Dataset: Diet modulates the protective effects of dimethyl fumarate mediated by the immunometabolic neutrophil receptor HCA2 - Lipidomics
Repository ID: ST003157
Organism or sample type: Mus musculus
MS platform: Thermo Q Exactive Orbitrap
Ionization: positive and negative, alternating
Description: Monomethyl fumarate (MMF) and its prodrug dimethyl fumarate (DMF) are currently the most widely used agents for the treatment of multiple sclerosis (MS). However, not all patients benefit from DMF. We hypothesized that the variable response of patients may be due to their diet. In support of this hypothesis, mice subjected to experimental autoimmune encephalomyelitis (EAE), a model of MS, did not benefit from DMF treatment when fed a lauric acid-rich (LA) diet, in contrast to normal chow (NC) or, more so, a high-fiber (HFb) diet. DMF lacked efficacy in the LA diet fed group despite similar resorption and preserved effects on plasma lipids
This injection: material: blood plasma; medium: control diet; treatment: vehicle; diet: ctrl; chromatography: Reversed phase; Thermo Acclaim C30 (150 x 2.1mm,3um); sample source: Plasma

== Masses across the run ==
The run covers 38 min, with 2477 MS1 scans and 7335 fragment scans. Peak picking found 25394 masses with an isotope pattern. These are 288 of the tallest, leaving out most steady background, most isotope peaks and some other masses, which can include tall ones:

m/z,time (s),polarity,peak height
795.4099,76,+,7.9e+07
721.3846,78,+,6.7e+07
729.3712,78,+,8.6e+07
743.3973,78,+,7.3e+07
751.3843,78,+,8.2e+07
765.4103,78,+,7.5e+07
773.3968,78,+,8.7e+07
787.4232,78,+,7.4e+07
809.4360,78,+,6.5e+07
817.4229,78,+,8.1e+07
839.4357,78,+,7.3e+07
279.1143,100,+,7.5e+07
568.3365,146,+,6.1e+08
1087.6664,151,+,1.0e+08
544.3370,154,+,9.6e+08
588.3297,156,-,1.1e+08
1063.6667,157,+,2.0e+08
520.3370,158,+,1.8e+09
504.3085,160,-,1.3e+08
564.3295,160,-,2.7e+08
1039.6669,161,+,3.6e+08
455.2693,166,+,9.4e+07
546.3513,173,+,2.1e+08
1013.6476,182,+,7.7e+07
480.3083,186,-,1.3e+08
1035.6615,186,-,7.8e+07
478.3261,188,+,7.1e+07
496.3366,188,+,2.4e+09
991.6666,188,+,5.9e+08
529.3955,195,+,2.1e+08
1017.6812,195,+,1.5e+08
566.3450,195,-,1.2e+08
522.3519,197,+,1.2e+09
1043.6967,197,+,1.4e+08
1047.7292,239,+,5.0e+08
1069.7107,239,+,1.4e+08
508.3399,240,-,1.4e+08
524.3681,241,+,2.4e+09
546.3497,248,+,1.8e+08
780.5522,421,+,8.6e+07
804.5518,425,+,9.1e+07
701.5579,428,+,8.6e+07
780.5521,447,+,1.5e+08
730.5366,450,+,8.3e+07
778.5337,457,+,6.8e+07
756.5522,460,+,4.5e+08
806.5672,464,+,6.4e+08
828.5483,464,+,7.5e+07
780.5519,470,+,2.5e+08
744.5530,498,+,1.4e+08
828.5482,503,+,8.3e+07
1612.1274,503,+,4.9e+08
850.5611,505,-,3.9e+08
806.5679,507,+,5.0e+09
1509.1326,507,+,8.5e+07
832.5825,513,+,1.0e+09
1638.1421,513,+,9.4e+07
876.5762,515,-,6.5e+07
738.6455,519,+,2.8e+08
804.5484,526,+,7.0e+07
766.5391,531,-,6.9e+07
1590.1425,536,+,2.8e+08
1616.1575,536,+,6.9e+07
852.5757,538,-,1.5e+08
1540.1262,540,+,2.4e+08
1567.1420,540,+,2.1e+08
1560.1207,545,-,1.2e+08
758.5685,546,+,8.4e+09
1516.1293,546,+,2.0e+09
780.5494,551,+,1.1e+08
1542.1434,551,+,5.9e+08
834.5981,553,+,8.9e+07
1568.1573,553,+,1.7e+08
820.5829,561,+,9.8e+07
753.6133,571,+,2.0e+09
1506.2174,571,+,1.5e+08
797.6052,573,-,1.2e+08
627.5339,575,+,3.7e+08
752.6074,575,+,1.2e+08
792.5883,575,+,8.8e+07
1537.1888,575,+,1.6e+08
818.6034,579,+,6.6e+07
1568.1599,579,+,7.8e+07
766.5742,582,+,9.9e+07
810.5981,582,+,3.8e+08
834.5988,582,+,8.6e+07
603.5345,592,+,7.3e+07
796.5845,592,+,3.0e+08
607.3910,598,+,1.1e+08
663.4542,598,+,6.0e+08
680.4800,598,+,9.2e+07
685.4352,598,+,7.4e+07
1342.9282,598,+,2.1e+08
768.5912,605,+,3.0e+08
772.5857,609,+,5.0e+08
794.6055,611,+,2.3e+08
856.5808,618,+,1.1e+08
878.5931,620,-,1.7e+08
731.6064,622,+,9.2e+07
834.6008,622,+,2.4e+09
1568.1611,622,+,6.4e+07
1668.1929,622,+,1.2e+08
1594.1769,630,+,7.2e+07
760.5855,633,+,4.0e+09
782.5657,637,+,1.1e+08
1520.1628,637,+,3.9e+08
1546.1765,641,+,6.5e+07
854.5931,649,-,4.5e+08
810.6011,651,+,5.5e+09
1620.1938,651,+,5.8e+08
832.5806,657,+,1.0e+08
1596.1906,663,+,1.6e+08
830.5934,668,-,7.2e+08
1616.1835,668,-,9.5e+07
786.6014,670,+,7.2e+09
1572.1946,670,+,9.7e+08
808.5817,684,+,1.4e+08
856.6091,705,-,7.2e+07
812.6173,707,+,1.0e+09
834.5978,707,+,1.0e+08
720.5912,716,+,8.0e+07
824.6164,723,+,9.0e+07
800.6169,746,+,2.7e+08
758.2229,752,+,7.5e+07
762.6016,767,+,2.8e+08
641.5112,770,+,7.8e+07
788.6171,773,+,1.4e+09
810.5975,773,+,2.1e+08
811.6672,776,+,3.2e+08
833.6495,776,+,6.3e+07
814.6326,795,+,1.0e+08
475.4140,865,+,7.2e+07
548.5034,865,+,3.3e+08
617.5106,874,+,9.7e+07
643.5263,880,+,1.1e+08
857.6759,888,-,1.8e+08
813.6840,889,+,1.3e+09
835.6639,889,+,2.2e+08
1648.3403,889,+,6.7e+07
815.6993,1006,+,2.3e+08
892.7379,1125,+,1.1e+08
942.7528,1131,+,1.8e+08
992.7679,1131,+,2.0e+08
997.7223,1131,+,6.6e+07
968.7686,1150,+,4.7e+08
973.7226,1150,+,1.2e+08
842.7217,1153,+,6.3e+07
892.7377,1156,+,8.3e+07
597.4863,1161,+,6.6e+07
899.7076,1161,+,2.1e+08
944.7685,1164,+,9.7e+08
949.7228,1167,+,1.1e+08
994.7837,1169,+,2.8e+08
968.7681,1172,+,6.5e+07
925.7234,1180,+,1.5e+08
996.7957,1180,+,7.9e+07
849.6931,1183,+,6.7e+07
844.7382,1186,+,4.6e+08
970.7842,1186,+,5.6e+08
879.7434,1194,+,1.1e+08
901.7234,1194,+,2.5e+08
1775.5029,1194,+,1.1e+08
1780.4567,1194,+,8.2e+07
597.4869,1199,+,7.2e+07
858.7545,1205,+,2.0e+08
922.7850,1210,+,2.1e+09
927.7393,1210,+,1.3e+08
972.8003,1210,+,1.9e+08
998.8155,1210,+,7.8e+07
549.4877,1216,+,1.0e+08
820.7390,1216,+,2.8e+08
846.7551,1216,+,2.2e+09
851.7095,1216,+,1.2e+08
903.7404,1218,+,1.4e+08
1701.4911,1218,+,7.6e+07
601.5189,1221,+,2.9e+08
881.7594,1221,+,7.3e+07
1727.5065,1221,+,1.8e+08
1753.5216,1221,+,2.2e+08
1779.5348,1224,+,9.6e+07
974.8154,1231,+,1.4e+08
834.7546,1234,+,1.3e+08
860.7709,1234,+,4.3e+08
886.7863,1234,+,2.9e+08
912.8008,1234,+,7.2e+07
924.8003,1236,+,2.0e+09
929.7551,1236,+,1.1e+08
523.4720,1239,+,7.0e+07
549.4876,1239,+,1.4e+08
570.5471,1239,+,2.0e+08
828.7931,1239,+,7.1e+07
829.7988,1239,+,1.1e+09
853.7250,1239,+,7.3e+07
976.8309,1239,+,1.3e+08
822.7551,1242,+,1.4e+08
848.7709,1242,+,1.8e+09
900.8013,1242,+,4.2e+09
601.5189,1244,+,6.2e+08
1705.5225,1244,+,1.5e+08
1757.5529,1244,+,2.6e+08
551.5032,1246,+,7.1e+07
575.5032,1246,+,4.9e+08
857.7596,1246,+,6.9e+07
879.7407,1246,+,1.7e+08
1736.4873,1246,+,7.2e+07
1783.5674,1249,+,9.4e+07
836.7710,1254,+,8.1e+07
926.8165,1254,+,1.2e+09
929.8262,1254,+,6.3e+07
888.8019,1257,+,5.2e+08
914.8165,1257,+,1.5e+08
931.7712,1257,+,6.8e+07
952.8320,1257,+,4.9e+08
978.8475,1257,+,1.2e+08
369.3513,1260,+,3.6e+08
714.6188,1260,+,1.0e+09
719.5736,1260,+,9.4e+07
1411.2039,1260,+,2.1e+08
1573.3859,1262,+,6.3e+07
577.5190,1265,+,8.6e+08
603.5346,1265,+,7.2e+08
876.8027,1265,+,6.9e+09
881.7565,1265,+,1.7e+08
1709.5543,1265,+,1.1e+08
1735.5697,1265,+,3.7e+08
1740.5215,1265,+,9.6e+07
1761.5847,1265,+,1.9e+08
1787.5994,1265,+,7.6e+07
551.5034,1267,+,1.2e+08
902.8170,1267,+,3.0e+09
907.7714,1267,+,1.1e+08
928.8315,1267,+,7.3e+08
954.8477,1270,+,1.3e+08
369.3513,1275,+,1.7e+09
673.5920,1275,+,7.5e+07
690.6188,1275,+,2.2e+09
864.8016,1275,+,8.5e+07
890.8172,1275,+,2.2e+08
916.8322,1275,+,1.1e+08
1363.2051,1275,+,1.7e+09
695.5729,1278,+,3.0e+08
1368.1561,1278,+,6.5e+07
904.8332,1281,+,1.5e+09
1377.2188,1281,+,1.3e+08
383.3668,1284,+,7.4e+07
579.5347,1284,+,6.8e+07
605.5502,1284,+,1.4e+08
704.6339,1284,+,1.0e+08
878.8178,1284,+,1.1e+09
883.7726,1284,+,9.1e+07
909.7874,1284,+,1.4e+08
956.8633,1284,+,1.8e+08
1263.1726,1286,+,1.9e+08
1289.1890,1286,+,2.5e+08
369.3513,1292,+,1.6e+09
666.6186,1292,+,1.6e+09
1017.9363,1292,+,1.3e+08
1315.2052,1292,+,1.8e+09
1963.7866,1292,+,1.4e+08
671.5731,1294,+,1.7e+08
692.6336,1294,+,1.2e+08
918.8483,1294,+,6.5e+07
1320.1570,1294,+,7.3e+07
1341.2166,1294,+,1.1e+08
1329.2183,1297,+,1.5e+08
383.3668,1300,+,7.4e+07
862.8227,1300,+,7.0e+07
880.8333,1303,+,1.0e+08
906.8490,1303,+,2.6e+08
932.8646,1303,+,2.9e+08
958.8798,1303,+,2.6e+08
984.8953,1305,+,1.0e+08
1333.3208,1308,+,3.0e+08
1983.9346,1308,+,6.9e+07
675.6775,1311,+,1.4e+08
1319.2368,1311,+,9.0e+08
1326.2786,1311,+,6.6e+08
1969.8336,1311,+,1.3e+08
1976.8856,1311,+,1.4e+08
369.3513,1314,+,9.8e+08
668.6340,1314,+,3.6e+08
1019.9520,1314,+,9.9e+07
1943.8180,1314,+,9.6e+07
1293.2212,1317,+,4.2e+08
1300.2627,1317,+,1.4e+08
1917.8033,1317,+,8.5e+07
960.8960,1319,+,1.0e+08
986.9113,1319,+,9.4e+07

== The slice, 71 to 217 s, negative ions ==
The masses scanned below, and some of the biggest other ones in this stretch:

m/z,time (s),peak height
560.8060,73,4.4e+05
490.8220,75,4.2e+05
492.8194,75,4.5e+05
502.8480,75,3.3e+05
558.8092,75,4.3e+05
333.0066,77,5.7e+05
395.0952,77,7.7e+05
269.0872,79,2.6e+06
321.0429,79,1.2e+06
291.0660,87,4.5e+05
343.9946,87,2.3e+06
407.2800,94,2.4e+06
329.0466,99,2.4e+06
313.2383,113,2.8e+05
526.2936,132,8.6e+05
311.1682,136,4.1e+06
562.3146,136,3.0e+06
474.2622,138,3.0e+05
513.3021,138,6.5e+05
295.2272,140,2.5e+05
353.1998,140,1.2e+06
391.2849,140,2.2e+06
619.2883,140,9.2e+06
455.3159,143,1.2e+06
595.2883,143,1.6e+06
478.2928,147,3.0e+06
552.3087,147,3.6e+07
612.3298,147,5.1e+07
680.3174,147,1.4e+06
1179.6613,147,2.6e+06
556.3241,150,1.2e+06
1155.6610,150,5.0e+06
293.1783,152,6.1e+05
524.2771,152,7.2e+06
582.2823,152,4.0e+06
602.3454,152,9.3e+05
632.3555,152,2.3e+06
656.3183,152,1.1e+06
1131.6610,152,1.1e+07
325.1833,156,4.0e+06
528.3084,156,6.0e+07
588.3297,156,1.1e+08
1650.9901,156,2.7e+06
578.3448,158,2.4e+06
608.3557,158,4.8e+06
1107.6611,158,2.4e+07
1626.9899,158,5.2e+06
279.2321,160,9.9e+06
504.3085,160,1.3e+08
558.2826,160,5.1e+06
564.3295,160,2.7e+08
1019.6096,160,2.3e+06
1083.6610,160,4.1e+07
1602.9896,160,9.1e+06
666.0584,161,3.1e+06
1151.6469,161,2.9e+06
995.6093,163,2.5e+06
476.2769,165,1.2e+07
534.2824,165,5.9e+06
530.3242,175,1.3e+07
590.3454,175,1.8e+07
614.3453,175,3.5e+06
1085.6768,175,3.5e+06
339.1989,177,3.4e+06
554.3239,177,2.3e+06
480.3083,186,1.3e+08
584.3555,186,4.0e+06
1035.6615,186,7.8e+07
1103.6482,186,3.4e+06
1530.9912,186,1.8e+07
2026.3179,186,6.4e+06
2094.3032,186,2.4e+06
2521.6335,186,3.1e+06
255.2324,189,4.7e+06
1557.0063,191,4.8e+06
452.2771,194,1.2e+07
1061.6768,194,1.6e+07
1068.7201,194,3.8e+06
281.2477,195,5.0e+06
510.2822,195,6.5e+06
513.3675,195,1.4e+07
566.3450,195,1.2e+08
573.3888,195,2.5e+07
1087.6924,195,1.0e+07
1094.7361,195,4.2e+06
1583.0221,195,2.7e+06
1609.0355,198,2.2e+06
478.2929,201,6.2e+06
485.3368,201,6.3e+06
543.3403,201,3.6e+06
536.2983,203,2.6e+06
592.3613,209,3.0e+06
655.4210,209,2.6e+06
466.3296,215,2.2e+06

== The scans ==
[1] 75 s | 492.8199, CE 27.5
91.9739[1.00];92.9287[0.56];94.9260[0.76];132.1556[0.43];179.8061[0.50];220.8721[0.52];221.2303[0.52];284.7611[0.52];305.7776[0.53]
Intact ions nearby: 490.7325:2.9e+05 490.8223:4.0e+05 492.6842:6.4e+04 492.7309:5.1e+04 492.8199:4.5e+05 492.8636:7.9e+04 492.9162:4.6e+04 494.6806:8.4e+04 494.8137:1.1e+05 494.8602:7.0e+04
Likely inorganic or metal-containing ion. Confidence 0.65.

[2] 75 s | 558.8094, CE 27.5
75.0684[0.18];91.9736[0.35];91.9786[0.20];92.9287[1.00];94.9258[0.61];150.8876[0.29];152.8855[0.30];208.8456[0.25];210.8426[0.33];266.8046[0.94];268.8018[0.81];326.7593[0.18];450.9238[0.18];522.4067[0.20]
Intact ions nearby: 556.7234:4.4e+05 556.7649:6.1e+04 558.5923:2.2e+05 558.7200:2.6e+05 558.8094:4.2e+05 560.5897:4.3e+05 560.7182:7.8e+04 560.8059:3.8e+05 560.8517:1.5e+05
Likely inorganic or metal-containing ion. Confidence 0.80. The spectrum may be mixed.

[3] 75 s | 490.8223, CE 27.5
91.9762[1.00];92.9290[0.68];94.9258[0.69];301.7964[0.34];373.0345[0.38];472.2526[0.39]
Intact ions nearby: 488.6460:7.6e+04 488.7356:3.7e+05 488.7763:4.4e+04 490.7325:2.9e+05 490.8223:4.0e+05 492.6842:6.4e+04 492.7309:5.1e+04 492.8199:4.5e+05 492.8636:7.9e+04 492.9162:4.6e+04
Likely inorganic or metal-containing ion. Confidence 0.80.

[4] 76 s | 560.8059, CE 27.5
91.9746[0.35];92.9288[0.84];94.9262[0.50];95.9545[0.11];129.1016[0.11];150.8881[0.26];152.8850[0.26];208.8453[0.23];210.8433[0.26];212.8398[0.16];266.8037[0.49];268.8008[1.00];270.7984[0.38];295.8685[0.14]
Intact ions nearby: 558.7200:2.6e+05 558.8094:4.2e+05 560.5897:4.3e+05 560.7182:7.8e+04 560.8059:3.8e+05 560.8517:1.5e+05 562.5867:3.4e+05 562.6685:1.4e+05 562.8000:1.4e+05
Likely inorganic or metal-containing ion. Confidence 0.80. The spectrum may be mixed.

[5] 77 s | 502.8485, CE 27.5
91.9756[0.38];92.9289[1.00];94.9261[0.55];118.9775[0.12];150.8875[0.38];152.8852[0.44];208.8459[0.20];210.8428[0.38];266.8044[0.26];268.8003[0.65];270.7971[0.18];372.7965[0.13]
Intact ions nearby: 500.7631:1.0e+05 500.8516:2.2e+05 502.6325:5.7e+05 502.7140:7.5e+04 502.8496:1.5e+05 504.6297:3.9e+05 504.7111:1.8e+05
Likely inorganic or metal-containing ion. Confidence 0.80. The spectrum may be mixed.

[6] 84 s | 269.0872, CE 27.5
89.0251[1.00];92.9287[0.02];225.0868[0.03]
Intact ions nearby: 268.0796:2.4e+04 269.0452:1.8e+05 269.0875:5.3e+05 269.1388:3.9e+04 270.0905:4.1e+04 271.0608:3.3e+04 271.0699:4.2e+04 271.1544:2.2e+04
Best ion formula, uncertain: C9H17O9-. Confidence 0.83.
Peak formulas, by exact mass:
- 89.0251 C3H5O3-

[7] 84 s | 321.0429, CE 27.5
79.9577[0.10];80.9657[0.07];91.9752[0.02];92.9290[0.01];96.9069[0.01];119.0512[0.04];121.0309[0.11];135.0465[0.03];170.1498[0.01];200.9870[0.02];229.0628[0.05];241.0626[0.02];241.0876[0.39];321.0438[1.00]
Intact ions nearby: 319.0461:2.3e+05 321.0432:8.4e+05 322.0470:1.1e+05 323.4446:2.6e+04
Ion C15H13O6S-, likely [M-H]- of C15H14O6S; structure open. Confidence 0.97.
Ranked candidates for C15H14O6S [M-H]-:
- O=S(=O)(O)Oc1ccc(C2COc3cc(O)ccc3C2)cc1 (0.44)
- O=S(=O)(O)Oc1ccc2c(c1)OCC(c1ccc(O)cc1)C2 (in silico) (0.03)
- something else (0.53)
Peak formulas, by exact mass:
- 80.9657 HO3S-
- 119.0512 C8H7O-
- 121.0309 C7H5O2-
- 135.0465 C8H7O2-
- 200.9870 C7H5O5S-
- 241.0876 C15H13O3- loss of SO3
- 321.0438 precursor

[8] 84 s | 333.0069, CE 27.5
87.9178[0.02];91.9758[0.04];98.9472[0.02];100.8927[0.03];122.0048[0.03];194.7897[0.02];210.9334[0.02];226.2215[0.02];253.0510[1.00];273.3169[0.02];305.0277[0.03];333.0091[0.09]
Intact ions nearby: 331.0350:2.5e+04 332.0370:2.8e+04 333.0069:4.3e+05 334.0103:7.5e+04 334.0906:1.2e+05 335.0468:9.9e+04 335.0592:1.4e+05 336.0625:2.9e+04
Mass differences fit SO3 to 253.0510. Tentative formulas, best first: C15H9O7S-, score 0.27.

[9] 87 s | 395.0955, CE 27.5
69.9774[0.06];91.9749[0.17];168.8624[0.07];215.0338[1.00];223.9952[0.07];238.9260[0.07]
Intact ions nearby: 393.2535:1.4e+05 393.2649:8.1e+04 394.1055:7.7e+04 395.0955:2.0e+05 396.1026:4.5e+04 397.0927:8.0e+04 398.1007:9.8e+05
Mass differences fit C6H12O6 to 215.0338. Tentative formulas, best first: C11H24O13P-, score 0.27.

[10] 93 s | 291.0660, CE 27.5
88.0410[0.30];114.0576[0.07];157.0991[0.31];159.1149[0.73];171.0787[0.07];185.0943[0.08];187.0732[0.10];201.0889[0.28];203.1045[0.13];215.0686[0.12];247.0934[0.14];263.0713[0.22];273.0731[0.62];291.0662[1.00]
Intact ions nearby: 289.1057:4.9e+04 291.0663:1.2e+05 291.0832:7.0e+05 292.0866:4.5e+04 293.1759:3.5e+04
Mass differences fit CO to 263.0713. Fragments with one fitting formula: 114.0576 C5H8NO2-, 88.0410 C3H6NO2-. The spectrum may be mixed.

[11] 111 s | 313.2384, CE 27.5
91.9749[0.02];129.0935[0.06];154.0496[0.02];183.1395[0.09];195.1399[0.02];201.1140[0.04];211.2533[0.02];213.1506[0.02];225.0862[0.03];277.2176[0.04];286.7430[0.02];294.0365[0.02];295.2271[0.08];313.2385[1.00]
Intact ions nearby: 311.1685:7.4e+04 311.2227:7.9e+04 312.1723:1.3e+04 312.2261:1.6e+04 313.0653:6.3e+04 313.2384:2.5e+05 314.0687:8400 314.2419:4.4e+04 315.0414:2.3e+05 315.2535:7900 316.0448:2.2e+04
Ion C18H33O4-, likely [M-H]- of C18H34O4; structure open. Confidence 0.99.
Peak formulas, by exact mass:
- 129.0935 C7H13O2-
- 183.1395 C11H19O2-
- 195.1399 C12H19O2-
- 201.1140 C10H17O4-
- 213.1506 C12H21O3-
- 277.2176 C18H29O2- loss of 2 H2O
- 295.2271 C18H31O3- loss of H2O
- 313.2385 precursor

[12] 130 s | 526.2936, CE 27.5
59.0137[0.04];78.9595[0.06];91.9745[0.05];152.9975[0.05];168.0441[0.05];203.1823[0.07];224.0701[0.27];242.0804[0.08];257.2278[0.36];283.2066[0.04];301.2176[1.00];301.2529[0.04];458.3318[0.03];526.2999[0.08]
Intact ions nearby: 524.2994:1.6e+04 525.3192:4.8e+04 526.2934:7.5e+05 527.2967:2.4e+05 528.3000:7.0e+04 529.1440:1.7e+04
The ion is C27H45NO7P-. Confidence 0.99.
Peak formulas, by exact mass:
- 59.0137 C2H3O2-
- 78.9595 O3P-
- 152.9975 C3H6O5P-
- 168.0441 C4H11NO4P-
- 203.1823 C15H23-
- 224.0701 C7H15NO5P-
- 242.0804 C7H17NO6P-
- 257.2278 C19H29-
- 301.2176 C20H29O2-
- 301.2529 C21H33O-
- 526.2999 precursor

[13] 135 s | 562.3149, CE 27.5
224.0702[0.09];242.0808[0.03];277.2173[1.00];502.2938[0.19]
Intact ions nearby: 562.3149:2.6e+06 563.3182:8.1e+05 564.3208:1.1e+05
Fragments are those of a lysophosphatidylcholine. Mass fits LPC 18:3, C26H48NO7P, as [M+HCOO]-.
Peak formulas, by exact mass:
- 224.0702 C7H15NO5P-
- 277.2173 C18H29O2-
- 502.2938 C25H45NO7P- loss of C2H4O2

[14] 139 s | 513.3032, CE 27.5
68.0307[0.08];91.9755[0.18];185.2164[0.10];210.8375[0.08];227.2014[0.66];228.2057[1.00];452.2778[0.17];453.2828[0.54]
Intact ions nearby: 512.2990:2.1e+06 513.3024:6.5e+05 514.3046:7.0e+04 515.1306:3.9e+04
The ion is C23H47NO9P-. The selected precursor is its M+1 isotope peak.

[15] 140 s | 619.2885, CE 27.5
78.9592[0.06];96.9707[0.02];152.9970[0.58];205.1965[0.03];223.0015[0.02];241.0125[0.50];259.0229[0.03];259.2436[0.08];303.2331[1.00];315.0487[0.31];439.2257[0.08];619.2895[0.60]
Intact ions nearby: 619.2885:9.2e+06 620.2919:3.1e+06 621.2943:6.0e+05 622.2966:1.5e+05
Level 3: LPI 20:4 | C29H49O12P | [M-H]-.
Peak formulas, by exact mass:
- 78.9592 O3P-
- 152.9970 C3H6O5P-
- 241.0125 C6H10O8P-
- 259.2436 C19H31-
- 303.2331 C20H31O2-
- 315.0487 C9H16O10P-
- 439.2257 C23H36O6P-
- 619.2895 precursor

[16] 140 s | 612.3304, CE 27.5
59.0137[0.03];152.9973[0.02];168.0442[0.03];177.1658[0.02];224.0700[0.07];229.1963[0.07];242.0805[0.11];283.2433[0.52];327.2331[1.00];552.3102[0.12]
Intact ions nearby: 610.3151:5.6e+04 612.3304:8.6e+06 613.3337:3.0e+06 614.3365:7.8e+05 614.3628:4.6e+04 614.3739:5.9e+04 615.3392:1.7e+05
Level 3: LPC 22:6 | C30H50NO7P | [M+HCOO]-.
Peak formulas, by exact mass:
- 224.0700 C7H15NO5P-
- 229.1963 C17H25-
- 242.0805 C7H17NO6P-
- 283.2433 C21H31-
- 552.3102 C29H47NO7P- loss of C2H4O2

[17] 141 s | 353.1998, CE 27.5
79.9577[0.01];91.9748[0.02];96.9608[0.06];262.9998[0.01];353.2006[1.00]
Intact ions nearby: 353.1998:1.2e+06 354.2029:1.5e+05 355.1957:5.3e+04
Best ion formula, uncertain: C16H33O6S-. Confidence 0.70.
Ranked candidates:
- 2-(2-dodecoxyethoxy)ethyl hydrogen sulfate, CCCCCCCCCCCCOCCOCCOS(=O)(=O)O as [M-H]- (0.11)
- 1-hydroperoxyhexadecan-4-yl hydrogen sulfate, CCCCCCCCCCCCC(CCCOO)OS(=O)(=O)O as [M-H]- (0.04)
- sodium-tetradecyl-sulfate, CCCCC(CC)CCC(CC(C)C)OS(=O)(=O)O as [M+CH3COO]- (0.03)
- something else (0.82)
Peak formulas, by exact mass:
- 96.9608 HO4S-
- 353.2006 precursor

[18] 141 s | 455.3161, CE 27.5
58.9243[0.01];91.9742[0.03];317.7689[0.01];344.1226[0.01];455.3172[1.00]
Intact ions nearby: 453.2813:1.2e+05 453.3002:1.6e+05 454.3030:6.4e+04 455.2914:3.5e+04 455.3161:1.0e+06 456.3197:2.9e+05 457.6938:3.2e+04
Best ion formula, uncertain: C29H43O4-.

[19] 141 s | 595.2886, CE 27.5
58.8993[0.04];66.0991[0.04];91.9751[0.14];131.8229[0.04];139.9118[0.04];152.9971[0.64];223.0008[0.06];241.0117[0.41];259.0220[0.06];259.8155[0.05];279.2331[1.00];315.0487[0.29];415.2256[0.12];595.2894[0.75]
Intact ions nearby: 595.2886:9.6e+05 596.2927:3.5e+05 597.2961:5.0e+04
Lipid: LPI 18:2 (C27H49O12P, [M-H]-). Double-bond position and branching are not determined.
Peak formulas, by exact mass:
- 152.9971 C3H6O5P-
- 223.0008 C6H8O7P-
- 241.0117 C6H10O8P-
- 259.0220 C6H12O9P-
- 279.2331 C18H31O2-
- 315.0487 C9H16O10P-
- 415.2256 C21H36O6P-
- 595.2894 precursor

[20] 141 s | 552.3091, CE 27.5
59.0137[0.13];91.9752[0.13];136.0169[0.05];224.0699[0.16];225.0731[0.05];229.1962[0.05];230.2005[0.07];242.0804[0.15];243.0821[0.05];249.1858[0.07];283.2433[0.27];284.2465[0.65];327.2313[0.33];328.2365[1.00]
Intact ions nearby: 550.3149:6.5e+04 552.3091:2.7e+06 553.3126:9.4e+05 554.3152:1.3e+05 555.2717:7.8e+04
Elutes with scan 16, whose fragments include this mass, so it may be a piece broken off in the ion source. Without that clue: The ion is C29H47NO7P-. Another ion of the same compound would help confirm this.

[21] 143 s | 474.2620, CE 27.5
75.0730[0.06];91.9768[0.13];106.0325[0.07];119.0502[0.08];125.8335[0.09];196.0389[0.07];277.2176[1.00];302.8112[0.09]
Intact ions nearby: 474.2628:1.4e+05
Probably LPC 13:0, C21H44NO7P, as [M+Na-2H]-. Another ion of the same compound would help confirm this. Confidence 0.70.
Peak formulas, by exact mass:
- 119.0502 C8H7O-

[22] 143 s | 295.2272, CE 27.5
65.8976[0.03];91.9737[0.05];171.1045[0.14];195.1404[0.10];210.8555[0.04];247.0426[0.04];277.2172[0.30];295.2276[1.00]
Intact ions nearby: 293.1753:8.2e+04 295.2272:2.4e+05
A weak lead: FA 18:2;O, C18H32O3, [M-H]-. Confidence 0.56.
Peak formulas, by exact mass:
- 171.1045 C9H15O3-
- 195.1404 C12H19O2-
- 277.2172 C18H29O2- loss of H2O
- 295.2276 precursor

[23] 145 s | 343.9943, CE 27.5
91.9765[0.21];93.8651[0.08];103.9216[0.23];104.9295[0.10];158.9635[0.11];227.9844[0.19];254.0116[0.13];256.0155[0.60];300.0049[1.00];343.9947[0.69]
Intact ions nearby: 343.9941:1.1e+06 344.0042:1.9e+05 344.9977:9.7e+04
Mass differences fit CO2 to 300.0049. Tentative formulas, best first: C8H12NO10P2-, score 0.79. If right, neutral C8H13NO10P2, [M-H]-. If C8H12NO10P2-: assigned product ions: 300.0049 C7H12NO8P2-, 256.0155 C6H12NO6P2-, 227.9844 C4H8NO6P2-, 158.9635 CH5O5P2-.

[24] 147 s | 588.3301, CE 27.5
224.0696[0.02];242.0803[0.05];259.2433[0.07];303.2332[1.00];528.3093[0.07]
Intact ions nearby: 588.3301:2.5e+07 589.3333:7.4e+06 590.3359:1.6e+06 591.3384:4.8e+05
lysophosphatidylcholine; LPC 20:4; C28H50NO7P; [M+HCOO]-.
Peak formulas, by exact mass:
- 242.0803 C7H17NO6P-
- 259.2433 C19H31-
- 303.2332 C20H31O2-
- 528.3093 C27H47NO7P- loss of C2H4O2

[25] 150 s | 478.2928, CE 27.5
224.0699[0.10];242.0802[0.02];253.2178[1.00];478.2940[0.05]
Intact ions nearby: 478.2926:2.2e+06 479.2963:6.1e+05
Ion C23H45NO7P-, likely [M-H]- of C23H46NO7P; structure open. Confidence 0.99.
Ranked candidates for C23H46NO7P [M-H]-:
- CCCCCCC=CCCCCCCCC(=O)OCC(O)COP(=O)(O)OCCN(C)C (in silico) (0.15)
- something else (0.85)
Peak formulas, by exact mass:
- 224.0699 C7H15NO5P-
- 253.2178 C16H29O2-
- 478.2940 precursor

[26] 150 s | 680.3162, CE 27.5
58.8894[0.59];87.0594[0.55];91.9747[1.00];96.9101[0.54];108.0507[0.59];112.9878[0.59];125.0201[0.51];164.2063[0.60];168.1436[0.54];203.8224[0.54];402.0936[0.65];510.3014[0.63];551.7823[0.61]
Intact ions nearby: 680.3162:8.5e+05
Appears at about the same time as scan 16, and together they fit one molecule, C30H50NO7P, as [M+HCOO]- there and [M+HCOO+HCOONa]- here. That would make the ion C32H52NNaO11P-.

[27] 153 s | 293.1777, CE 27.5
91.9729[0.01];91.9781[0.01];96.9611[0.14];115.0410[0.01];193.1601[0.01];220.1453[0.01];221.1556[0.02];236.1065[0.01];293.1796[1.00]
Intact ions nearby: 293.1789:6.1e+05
Ion C14H29O4S-, likely [M-H]- of C14H30O4S; structure open. Confidence 0.77.
Ranked candidates for C14H30O4S [M-H]-:
- Myristyl sulfate, CCCCCCCCCCCCCCOS(=O)(=O)O (0.13)
- sodium-tetradecyl-sulfate, CCCCC(CC)CCC(CC(C)C)OS(=O)(=O)O (0.13)
- something else (0.74)
Peak formulas, by exact mass:
- 96.9611 HO4S-
- 193.1601 C13H21O-
- 221.1556 C14H21O2-
- 293.1796 precursor

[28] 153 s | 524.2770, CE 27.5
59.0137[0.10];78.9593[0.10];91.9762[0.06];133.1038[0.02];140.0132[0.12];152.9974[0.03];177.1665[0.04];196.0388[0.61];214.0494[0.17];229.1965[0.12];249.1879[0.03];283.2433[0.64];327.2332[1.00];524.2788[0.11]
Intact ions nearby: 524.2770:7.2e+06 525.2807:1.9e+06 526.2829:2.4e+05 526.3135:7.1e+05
LPE 22:6, C27H44NO7P, [M-H]-; lysophosphatidylethanolamine by its class-specific fragments.
Peak formulas, by exact mass:
- 59.0137 C2H3O2-
- 78.9593 O3P-
- 140.0132 C2H7NO4P-
- 177.1665 C13H21-
- 196.0388 C5H11NO5P-
- 214.0494 C5H13NO6P-
- 229.1965 C17H25-
- 283.2433 C21H31-
- 524.2788 precursor

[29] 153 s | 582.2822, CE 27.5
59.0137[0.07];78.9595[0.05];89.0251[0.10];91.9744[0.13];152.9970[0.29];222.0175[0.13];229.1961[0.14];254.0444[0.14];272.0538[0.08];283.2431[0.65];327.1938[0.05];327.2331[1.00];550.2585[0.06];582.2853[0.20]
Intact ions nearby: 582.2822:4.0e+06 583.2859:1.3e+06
Best ion formula, uncertain: C29H45NO9P-. Confidence 0.61.
Ranked candidates for C29H46NO9P [M-H]-:
- CCC=CCC=CCC=CCC=CCC=CCC=CCCC(=O)OCC(O)COP(=O)(O)OCC(N)C(=O)OC (in silico) (0.11)
- something else (0.89)
Peak formulas, by exact mass:
- 59.0137 C2H3O2-
- 78.9595 O3P-
- 89.0251 C3H5O3-
- 152.9970 C3H6O5P-
- 222.0175 C6H9NO6P-
- 229.1961 C17H25-
- 254.0444 C7H13NO7P-
- 272.0538 C7H15NO8P-
- 283.2431 C21H31-
- 327.1938 C14H32O6P-
- 550.2585 C28H41NO8P- loss of CH4O
- 582.2853 precursor

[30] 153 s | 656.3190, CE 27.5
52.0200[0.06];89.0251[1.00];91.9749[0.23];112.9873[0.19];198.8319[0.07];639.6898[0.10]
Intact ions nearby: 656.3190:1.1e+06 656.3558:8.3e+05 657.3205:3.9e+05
Appears at about the same time as scan 24, and the two masses fit one molecule, C28H50NO7P, as [M+HCOO]- there and [M+HCOO+HCOONa]- here. That would make the ion C30H52NNaO11P-.
Peak formulas, by exact mass:
- 52.0200 C3H2N-
- 89.0251 C3H5O3-
- 112.9873 C4HO4-

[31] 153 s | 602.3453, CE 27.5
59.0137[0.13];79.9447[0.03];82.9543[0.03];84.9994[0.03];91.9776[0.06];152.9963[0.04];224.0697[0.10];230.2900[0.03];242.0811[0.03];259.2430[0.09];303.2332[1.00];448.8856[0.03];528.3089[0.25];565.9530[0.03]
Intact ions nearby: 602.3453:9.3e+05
Probably LPC 20:4, C28H50NO7P, as [M+CH3COO]-. Confidence 0.80.
Peak formulas, by exact mass:
- 59.0137 C2H3O2-
- 224.0697 C7H15NO5P-
- 259.2430 C19H31-
- 303.2332 C20H31O2-
- 528.3089 C27H47NO7P- loss of C3H6O2

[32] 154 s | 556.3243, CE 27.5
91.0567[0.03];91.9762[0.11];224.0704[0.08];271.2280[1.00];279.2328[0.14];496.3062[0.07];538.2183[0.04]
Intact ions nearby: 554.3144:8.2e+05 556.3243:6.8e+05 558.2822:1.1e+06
A weak lead: LPC 16:0;O, C24H50NO8P, [M+HCOO]-. Confidence 0.80.
Peak formulas, by exact mass:
- 224.0704 C7H15NO5P-
- 271.2280 C16H31O3-
- 279.2328 C18H31O2-
- 496.3062 C23H47NO8P- loss of C2H4O2

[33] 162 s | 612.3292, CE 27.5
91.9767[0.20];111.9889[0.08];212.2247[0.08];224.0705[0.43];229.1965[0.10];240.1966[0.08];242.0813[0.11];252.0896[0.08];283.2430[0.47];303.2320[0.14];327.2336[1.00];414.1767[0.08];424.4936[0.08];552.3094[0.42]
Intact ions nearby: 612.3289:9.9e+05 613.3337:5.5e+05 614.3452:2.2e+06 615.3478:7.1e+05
Level 3: LPC 22:6 | C30H50NO7P | [M+HCOO]-.
Peak formulas, by exact mass:
- 224.0705 C7H15NO5P-
- 229.1965 C17H25-
- 240.1966 C14H26NO2-
- 252.0896 C12H14NO5-
- 283.2430 C21H31-
- 303.2320 C20H31O2-
- 552.3094 C29H47NO7P- loss of C2H4O2

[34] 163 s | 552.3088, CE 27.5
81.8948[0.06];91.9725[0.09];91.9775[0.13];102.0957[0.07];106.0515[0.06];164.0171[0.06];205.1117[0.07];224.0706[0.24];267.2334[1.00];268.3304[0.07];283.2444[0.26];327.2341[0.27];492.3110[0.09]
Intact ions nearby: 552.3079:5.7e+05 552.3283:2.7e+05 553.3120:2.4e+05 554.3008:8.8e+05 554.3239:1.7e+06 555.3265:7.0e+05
This mass peaks at the same time as that of scan 16, whose fragments include this mass, so it may be a piece broken off in the ion source. From this scan alone: The ion is C29H47NO7P-. Another ion of the same compound would help confirm this. Confidence 0.95.
Peak formulas, by exact mass:
- 106.0515 C3H8NO3-
- 224.0706 C7H15NO5P-
- 267.2334 C17H31O2-
- 283.2444 C21H31-

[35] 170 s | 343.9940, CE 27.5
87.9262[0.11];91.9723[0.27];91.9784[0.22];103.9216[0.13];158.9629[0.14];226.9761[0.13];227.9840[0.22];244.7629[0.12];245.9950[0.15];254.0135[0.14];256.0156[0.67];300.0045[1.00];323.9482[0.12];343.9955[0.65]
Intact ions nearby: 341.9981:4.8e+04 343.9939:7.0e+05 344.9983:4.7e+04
Mass differences fit CO2 to 300.0045. Tentative formulas, best first: C8H10NO12S-, score 0.08.

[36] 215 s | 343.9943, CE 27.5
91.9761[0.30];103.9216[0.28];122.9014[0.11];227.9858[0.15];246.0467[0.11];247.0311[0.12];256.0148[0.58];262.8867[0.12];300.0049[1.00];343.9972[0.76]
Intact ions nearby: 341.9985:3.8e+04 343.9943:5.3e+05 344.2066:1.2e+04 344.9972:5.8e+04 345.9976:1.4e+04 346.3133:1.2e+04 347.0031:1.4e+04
Mass differences fit CO2 to 300.0049. Tentative formulas, best first: C8H12NO10P2-, score 0.67. If right, neutral C8H13NO10P2, [M-H]-. If C8H12NO10P2-: assigned ions: 300.0049 C7H12NO8P2-, 256.0148 C6H12NO6P2-, 227.9858 C4H8NO6P2-.

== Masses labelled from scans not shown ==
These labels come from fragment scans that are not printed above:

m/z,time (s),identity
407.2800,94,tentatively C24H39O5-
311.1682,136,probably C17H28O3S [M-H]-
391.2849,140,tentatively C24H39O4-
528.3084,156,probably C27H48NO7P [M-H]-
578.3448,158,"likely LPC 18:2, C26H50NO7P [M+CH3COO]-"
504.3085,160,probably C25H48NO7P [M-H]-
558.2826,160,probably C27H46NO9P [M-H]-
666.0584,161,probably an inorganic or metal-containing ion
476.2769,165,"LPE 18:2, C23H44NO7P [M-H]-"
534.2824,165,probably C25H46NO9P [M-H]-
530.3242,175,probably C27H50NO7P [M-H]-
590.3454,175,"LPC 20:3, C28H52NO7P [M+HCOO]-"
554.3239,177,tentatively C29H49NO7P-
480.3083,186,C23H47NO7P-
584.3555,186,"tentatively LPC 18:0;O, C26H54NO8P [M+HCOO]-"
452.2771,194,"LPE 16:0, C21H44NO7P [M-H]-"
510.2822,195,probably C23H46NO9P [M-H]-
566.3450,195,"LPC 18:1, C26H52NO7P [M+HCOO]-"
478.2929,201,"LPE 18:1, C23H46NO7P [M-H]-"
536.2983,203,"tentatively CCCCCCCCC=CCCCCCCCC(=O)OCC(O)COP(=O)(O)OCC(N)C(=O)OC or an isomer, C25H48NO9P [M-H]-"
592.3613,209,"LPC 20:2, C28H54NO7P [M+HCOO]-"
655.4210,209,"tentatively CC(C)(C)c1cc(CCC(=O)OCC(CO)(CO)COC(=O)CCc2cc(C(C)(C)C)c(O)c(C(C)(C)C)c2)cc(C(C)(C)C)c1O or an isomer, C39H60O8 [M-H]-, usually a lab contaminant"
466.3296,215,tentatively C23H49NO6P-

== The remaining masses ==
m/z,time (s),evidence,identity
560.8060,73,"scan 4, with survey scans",probably an isotope peak of 558.8092
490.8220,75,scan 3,probably an inorganic or metal-containing ion
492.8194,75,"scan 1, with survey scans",probably an isotope peak of 490.8220
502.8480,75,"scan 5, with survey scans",probably an isotope peak of 500.8508
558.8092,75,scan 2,probably an inorganic or metal-containing ion
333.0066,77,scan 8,not assigned
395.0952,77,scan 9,not assigned
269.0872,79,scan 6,tentatively C9H17O9-
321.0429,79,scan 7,probably C15H14O6S [M-H]-
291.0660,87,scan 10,not assigned
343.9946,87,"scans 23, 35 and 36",not assigned
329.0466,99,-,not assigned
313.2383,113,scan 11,probably C18H34O4 [M-H]-
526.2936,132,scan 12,C27H45NO7P-
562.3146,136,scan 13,"LPC 18:3, C26H48NO7P [M+HCOO]-"
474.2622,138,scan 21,"likely LPC 13:0, C21H44NO7P [M+Na-2H]-"
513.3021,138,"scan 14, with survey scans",probably an isotope peak of 512.2988
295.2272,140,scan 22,"tentatively FA 18:2;O, C18H32O3 [M-H]-"
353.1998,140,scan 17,tentatively C16H33O6S-
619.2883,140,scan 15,"LPI 20:4, C29H49O12P [M-H]-"
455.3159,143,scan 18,tentatively C29H43O4-
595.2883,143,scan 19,"LPI 18:2, C27H49O12P [M-H]-"
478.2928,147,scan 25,probably C23H46NO7P [M-H]-
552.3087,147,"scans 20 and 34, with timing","C29H47NO7P-, probably an in-source fragment of the molecule that gives 612.3298 (LPC 22:6)"
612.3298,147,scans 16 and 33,"LPC 22:6, C30H50NO7P [M+HCOO]-"
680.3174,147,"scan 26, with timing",probably [M+HCOO+HCOONa]- of the molecule that gives 612.3298 (LPC 22:6)
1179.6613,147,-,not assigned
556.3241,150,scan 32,"tentatively LPC 16:0;O, C24H50NO8P [M+HCOO]-"
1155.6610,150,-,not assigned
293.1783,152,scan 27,probably C14H30O4S [M-H]-
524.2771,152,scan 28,"LPE 22:6, C27H44NO7P [M-H]-"
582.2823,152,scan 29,tentatively C29H45NO9P-
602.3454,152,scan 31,"likely LPC 20:4, C28H50NO7P [M+CH3COO]-"
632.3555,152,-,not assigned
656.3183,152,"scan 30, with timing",probably [M+HCOO+HCOONa]- of the molecule that gives 588.3297 (LPC 20:4)
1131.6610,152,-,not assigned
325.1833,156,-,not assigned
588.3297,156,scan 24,"LPC 20:4, C28H50NO7P [M+HCOO]-"
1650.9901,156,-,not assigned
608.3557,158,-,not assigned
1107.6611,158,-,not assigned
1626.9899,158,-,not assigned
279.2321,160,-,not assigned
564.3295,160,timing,probably [M+HCOO]- of the molecule that gives 578.3448 (likely LPC 18:2)
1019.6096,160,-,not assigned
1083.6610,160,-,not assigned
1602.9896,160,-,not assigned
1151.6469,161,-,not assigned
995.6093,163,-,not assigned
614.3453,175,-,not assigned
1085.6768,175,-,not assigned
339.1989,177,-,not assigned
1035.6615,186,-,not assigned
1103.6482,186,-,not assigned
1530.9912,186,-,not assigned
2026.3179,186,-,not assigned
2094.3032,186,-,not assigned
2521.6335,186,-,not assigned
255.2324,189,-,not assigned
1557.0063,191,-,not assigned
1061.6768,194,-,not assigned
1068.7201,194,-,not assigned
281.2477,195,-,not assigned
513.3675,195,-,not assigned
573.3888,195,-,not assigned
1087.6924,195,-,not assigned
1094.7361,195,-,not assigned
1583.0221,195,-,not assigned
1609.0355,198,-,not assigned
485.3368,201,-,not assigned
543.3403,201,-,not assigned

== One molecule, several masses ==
- At 147 s, 3 masses probably come from one molecule, LPC 22:6 (C30H50NO7P): 612.3298 [M+HCOO]-, 680.3174 [M+HCOO+HCOONa]- and 552.3087 fragment.
- At 156 s, 2 masses probably come from one molecule, LPC 20:4 (C28H50NO7P): 588.3297 [M+HCOO]- and 656.3183 [M+HCOO+HCOONa]-.
- At 158 s, 2 masses probably come from one molecule, likely LPC 18:2 (C26H50NO7P): 578.3448 [M+CH3COO]- and 564.3295 [M+HCOO]-.